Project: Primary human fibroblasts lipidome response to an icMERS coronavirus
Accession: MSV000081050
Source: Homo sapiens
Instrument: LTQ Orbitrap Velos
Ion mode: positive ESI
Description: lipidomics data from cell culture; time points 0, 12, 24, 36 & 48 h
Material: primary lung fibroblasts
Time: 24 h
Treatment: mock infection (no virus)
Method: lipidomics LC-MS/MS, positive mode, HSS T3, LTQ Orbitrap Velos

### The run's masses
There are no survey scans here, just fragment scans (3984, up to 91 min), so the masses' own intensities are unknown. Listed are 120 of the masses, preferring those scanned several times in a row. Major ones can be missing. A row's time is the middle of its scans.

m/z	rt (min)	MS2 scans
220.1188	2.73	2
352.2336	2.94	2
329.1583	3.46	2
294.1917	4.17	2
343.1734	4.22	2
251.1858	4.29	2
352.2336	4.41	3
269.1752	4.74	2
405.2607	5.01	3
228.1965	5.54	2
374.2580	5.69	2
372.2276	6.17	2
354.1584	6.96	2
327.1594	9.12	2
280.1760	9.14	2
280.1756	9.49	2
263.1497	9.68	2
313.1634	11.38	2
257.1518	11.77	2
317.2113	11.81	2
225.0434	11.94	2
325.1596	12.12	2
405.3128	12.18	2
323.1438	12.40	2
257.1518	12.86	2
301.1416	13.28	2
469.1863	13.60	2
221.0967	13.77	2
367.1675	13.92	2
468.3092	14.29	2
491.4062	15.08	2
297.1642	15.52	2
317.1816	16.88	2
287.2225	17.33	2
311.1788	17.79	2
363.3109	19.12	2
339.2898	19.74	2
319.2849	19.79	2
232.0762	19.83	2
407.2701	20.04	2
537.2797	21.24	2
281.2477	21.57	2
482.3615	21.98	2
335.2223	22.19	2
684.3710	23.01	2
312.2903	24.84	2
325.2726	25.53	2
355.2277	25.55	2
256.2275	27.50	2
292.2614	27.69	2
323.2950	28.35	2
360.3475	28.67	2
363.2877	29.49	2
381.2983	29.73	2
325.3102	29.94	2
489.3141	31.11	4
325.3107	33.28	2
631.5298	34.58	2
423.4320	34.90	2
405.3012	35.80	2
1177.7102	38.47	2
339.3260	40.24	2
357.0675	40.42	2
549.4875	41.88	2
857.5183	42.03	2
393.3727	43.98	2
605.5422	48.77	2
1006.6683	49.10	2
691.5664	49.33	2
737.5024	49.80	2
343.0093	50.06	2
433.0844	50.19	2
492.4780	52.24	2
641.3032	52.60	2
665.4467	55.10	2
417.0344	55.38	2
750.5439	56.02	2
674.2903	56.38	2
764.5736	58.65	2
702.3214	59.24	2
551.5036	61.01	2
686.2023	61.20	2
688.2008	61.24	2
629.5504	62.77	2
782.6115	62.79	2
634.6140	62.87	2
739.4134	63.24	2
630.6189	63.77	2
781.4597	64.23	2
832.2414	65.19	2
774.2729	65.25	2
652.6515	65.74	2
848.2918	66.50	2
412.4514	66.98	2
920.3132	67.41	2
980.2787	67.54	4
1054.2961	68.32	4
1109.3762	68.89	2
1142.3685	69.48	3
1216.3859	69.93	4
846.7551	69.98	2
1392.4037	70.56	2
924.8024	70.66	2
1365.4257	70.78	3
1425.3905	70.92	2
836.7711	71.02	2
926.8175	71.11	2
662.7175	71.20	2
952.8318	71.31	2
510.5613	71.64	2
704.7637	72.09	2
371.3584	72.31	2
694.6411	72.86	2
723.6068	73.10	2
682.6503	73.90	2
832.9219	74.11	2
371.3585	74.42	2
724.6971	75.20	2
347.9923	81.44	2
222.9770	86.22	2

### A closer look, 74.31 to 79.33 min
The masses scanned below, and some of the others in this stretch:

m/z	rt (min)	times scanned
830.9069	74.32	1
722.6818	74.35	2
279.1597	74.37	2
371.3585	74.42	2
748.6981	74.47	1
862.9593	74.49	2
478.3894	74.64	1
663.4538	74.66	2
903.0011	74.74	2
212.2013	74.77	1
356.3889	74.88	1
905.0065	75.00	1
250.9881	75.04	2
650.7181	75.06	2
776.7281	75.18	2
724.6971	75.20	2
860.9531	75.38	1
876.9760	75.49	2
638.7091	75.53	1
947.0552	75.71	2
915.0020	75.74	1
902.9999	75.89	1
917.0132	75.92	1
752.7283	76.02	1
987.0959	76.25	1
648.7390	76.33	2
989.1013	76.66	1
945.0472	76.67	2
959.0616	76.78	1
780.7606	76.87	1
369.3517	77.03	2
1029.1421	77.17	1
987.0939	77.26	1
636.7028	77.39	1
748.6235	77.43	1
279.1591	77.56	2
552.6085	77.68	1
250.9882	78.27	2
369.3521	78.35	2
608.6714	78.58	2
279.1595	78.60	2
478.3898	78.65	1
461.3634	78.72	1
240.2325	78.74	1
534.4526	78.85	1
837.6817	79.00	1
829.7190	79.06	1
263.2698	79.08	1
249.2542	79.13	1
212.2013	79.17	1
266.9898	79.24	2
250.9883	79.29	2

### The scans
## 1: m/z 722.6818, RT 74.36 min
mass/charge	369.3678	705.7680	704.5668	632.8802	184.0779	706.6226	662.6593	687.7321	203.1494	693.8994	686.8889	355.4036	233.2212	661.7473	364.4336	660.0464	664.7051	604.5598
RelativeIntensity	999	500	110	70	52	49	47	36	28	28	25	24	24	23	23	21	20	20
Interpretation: Tentative composition C49H88NO2+. A better scan would help confirm this. Some main peaks are unassigned, so the spectrum may be mixed.

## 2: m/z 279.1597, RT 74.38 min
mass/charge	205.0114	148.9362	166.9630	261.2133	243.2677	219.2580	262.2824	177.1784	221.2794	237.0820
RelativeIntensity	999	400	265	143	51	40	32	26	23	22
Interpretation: The ion is C16H23O4+. A better scan would help confirm this. Some main peaks are unassigned, so the spectrum may be mixed.

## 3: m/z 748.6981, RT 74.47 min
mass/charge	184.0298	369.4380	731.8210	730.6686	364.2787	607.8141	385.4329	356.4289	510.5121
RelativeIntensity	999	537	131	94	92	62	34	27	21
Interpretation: Tentative composition C51H90NO2+. A better scan would help confirm this.

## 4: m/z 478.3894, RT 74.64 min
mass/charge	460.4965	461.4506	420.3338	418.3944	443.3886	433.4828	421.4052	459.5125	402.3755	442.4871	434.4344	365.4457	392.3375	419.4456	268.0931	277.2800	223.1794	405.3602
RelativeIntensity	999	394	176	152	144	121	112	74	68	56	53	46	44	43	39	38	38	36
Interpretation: Tentative composition C29H52NO4+. A better scan would help confirm this. Some main peaks are unassigned, so the spectrum may be mixed.

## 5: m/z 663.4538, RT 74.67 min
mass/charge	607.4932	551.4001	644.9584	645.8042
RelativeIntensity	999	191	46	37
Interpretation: The ion is C42H64O4P+. A better scan would help confirm this. Some main peaks are unassigned, so the spectrum may be mixed.

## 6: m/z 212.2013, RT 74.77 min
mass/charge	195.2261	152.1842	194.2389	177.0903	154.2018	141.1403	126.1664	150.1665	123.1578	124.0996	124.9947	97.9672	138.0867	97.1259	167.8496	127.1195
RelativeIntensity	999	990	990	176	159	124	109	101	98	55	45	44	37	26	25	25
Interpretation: Tentative composition C13H26NO+. Some main peaks are unassigned, so the spectrum may be mixed.

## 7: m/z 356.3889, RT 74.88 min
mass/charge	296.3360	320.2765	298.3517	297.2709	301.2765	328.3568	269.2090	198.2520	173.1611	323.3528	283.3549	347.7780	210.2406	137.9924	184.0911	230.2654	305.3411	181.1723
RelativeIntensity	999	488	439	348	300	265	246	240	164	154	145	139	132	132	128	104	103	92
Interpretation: Tentative composition C23H50NO+. Some main peaks are unassigned, so the spectrum may be mixed.

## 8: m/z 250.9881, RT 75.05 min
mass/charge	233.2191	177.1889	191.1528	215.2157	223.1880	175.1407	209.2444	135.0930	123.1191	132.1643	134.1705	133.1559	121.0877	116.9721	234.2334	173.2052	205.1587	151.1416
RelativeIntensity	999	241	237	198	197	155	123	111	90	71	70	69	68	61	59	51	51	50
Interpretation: Likely inorganic or metal-containing ion. A better scan would help confirm this.

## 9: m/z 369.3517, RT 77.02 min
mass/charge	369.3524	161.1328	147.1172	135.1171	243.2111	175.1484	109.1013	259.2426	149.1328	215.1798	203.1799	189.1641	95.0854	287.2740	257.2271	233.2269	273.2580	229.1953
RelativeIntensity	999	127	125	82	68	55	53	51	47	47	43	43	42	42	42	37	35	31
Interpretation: The ion is C27H45+. Class: Steroids and steroid derivatives.
Fragment ions: 369.3524 C27H45+ precursor; 287.2740 C21H35+ (C6H10 lost); 273.2580 C20H33+ (C7H12 lost); 259.2426 C19H31+ (C8H14 lost); 257.2271 C19H29+ (C8H16 lost); 243.2111 C18H27+ (C9H18 lost); 233.2269 C17H29+ (C10H16 lost); 229.1953 C17H25+ (C10H20 lost); 215.1798 C16H23+ (C11H22 lost); 203.1799 C15H23+ (C12H22 lost); 189.1641 C14H21+ (C13H24 lost); 175.1484 C13H19+ (C14H26 lost); 161.1328 C12H17+; 149.1328 C11H17+; 147.1172 C11H15+; 135.1171 C10H15+; 109.1013 C8H13+; 95.0854 C7H11+

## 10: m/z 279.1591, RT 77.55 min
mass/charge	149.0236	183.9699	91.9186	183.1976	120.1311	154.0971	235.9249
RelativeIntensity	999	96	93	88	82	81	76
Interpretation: Ion C16H23O4+, likely [M+H]+ of C16H22O4; structure open. Class: Benzene and substituted derivatives.
Fragment ions: 149.0236 C8H5O3+ (C8H18O lost)
Possible structures for C16H22O4 [M+H]+ (probability): Octyl hydrogen phthalate, CCCCCCCCOC(=O)c1ccccc1C(=O)O (27%); Diisobutyl phthalate, CC(C)COC(=O)c1ccccc1C(=O)OCC(C)C (6%); Dibutyl phthalate, CCCCOC(=O)c1ccccc1C(=O)OCCCC (5%); other (62%)

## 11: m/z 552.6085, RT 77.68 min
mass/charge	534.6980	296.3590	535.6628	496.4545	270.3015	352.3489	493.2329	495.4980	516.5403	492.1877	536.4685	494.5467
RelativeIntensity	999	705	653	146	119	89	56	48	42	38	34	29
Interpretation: Likely inorganic or metal-containing ion.

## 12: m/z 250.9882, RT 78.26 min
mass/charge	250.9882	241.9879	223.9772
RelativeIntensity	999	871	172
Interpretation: Likely inorganic or metal-containing ion. A better scan would help confirm this.

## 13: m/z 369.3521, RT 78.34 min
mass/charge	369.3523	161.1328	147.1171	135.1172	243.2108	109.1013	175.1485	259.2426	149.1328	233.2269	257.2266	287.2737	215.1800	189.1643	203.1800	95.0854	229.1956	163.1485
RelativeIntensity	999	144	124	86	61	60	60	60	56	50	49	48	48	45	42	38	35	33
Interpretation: The ion is C27H45+. Class: Steroids and steroid derivatives.
Fragment ions: 369.3523 C27H45+ precursor; 287.2737 C21H35+ (C6H10 lost); 259.2426 C19H31+ (C8H14 lost); 257.2266 C19H29+ (C8H16 lost); 243.2108 C18H27+ (C9H18 lost); 233.2269 C17H29+ (C10H16 lost); 229.1956 C17H25+ (C10H20 lost); 215.1800 C16H23+ (C11H22 lost); 203.1800 C15H23+ (C12H22 lost); 189.1643 C14H21+ (C13H24 lost); 175.1485 C13H19+ (C14H26 lost); 163.1485 C12H19+; 161.1328 C12H17+; 149.1328 C11H17+; 147.1171 C11H15+; 135.1172 C10H15+; 109.1013 C8H13+; 95.0854 C7H11+

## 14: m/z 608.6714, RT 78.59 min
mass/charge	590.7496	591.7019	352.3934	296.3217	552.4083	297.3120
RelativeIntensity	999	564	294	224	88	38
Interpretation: Likely inorganic or metal-containing ion.

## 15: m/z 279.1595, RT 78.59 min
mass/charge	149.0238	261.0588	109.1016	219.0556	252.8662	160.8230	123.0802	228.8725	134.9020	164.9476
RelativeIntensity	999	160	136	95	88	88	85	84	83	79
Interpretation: Ion C16H23O4+, likely [M+H]+ of C16H22O4; structure open. Class: Benzene and substituted derivatives.
Fragment ions: 149.0238 C8H5O3+ (C8H18O lost); 123.0802 C8H11O+ (C8H12O3 lost); 109.1016 C8H13+ (C8H10O4 lost)
Possible structures for C16H22O4 [M+H]+ (probability): Dibutyl phthalate, CCCCOC(=O)c1ccccc1C(=O)OCCCC (35%); Octyl hydrogen phthalate, CCCCCCCCOC(=O)c1ccccc1C(=O)O (3%); Diisobutyl phthalate, CC(C)COC(=O)c1ccccc1C(=O)OCC(C)C (3%); other (59%)

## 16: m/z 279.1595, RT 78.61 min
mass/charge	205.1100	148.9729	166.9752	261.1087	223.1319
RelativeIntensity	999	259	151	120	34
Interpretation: The ion is C16H23O4+. A better scan would help confirm this. Some main peaks are unassigned, so the spectrum may be mixed.

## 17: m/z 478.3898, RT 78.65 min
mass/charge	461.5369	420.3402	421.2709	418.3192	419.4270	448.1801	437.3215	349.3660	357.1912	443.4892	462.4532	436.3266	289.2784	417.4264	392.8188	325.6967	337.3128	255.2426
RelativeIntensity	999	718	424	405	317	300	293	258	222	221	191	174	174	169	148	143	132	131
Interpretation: Tentative composition C29H52NO4+. Some main peaks are unassigned, so the spectrum may be mixed.

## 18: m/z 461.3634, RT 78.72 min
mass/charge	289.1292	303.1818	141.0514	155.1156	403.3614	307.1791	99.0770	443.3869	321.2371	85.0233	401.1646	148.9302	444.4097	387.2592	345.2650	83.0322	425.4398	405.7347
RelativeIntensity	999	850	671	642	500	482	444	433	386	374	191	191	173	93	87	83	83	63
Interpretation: The ion is C29H49O4+. A better scan would help confirm this. Some main peaks are unassigned, so the spectrum may be mixed.

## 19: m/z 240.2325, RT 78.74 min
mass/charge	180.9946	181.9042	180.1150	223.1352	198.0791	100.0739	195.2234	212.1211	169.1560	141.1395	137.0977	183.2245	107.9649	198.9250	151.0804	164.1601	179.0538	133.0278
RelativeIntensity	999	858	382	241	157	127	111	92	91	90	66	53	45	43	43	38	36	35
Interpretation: Tentative composition C15H30NO+. Some main peaks are unassigned, so the spectrum may be mixed.

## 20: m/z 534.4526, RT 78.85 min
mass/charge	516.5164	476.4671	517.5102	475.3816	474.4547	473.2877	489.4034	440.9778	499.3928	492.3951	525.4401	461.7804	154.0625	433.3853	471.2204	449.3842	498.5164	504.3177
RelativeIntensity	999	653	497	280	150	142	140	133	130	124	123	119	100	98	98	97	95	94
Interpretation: Tentative composition C33H60NO4+.

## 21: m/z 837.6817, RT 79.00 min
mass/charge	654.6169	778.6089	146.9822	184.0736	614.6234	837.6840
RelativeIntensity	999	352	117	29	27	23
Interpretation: Likely the lipid SM 42:1;O2 (C47H95N2O6P, [M+Na]+).
Fragment ions: 837.6840 C47H95N2NaO6P+ precursor; 778.6089 C44H86NNaO6P+ (C3H9N lost); 146.9822 C2H5NaO4P+

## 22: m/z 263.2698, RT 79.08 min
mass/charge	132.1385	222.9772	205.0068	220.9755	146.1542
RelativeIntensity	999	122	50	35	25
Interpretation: Tentative composition C14H35N2O2+.
Fragment ions: 132.1385 C7H18NO+ (C7H17NO lost)

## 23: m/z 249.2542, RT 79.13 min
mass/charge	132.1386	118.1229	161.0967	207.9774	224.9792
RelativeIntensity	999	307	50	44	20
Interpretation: By mass alone: 132.1386 C7H18NO+, 118.1229 C6H16NO+. No confident formula. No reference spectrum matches.

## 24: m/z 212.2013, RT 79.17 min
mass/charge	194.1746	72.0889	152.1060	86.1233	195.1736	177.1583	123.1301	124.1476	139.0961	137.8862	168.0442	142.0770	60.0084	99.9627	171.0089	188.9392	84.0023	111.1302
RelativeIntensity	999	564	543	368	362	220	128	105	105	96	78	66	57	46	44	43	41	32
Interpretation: Tentative composition C13H26NO+. Some main peaks are unassigned, so the spectrum may be mixed.

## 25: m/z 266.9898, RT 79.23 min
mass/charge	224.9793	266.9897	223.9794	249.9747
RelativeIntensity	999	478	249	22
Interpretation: Likely inorganic or metal-containing ion.

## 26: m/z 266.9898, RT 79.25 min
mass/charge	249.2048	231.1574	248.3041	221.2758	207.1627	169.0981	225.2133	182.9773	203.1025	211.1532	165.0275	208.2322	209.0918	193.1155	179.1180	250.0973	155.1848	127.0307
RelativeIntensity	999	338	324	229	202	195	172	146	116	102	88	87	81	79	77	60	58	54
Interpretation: Likely inorganic or metal-containing ion. A better scan would help confirm this.

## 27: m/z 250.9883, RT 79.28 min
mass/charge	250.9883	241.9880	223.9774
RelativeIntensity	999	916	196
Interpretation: Likely inorganic or metal-containing ion. A better scan would help confirm this.

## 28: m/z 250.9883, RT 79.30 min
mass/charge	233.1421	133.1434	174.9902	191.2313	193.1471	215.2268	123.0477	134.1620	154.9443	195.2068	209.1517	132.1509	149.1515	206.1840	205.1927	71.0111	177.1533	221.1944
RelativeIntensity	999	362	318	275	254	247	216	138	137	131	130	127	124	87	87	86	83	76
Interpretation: Likely inorganic or metal-containing ion. A better scan would help confirm this.

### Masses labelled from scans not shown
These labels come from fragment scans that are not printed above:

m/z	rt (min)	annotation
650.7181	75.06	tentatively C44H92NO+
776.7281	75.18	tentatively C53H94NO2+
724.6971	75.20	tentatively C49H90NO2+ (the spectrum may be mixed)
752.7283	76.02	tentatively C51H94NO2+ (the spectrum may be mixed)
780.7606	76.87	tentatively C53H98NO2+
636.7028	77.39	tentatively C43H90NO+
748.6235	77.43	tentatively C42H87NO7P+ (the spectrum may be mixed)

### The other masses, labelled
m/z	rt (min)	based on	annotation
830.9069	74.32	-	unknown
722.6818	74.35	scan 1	tentatively C49H88NO2+ (the spectrum may be mixed)
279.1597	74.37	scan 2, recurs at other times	probably C16H23O4+ (the spectrum may be mixed) (perhaps background, or a peak's tail)
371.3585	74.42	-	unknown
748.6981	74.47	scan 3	tentatively C51H90NO2+
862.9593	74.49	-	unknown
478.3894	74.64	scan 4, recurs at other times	tentatively C29H52NO4+ (the spectrum may be mixed) (perhaps background, or a peak's tail)
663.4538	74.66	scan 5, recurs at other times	probably C42H64O4P+ (the spectrum may be mixed) (perhaps background, or a peak's tail)
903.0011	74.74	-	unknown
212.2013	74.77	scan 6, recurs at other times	tentatively C13H26NO+ (the spectrum may be mixed) (perhaps background, or a peak's tail)
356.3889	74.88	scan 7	tentatively C23H50NO+ (the spectrum may be mixed)
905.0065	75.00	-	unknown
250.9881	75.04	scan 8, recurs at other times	probably an inorganic or metal-containing ion (perhaps background, or a peak's tail)
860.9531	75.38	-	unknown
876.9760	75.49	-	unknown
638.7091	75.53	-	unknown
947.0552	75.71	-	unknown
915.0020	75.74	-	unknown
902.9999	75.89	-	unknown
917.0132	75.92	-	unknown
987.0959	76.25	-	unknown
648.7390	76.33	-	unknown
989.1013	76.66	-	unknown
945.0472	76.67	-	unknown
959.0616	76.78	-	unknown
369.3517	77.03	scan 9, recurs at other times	C27H45+ (perhaps background, or a peak's tail)
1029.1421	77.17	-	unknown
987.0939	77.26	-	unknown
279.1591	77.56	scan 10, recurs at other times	probably C16H22O4 [M+H]+ (perhaps background, or a peak's tail)
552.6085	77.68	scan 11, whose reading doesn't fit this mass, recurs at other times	unknown (perhaps background, or a peak's tail)
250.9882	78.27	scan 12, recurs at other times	probably an inorganic or metal-containing ion (perhaps background, or a peak's tail)
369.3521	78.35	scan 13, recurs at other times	C27H45+ (perhaps background, or a peak's tail)
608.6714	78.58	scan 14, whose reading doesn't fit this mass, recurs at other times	unknown (perhaps background, or a peak's tail)
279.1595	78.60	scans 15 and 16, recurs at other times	probably C16H22O4 [M+H]+ (perhaps background, or a peak's tail)
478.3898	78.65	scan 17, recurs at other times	tentatively C29H52NO4+ (the spectrum may be mixed) (perhaps background, or a peak's tail)
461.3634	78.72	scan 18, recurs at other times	probably C29H49O4+ (the spectrum may be mixed) (perhaps background, or a peak's tail)
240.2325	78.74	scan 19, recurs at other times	tentatively C15H30NO+ (the spectrum may be mixed) (perhaps background, or a peak's tail)
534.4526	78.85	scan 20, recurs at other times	tentatively C33H60NO4+ (perhaps background, or a peak's tail)
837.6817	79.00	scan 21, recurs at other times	likely SM 42:1;O2, C47H95N2O6P [M+Na]+ (perhaps background, or a peak's tail)
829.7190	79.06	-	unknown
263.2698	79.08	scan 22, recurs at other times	tentatively C14H35N2O2+ (perhaps background, or a peak's tail)
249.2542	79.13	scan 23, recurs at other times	unknown (perhaps background, or a peak's tail)
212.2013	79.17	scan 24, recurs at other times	tentatively C13H26NO+ (the spectrum may be mixed) (perhaps background, or a peak's tail)
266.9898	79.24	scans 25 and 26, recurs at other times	probably an inorganic or metal-containing ion (perhaps background, or a peak's tail)
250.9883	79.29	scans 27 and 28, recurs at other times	probably an inorganic or metal-containing ion (perhaps background, or a peak's tail)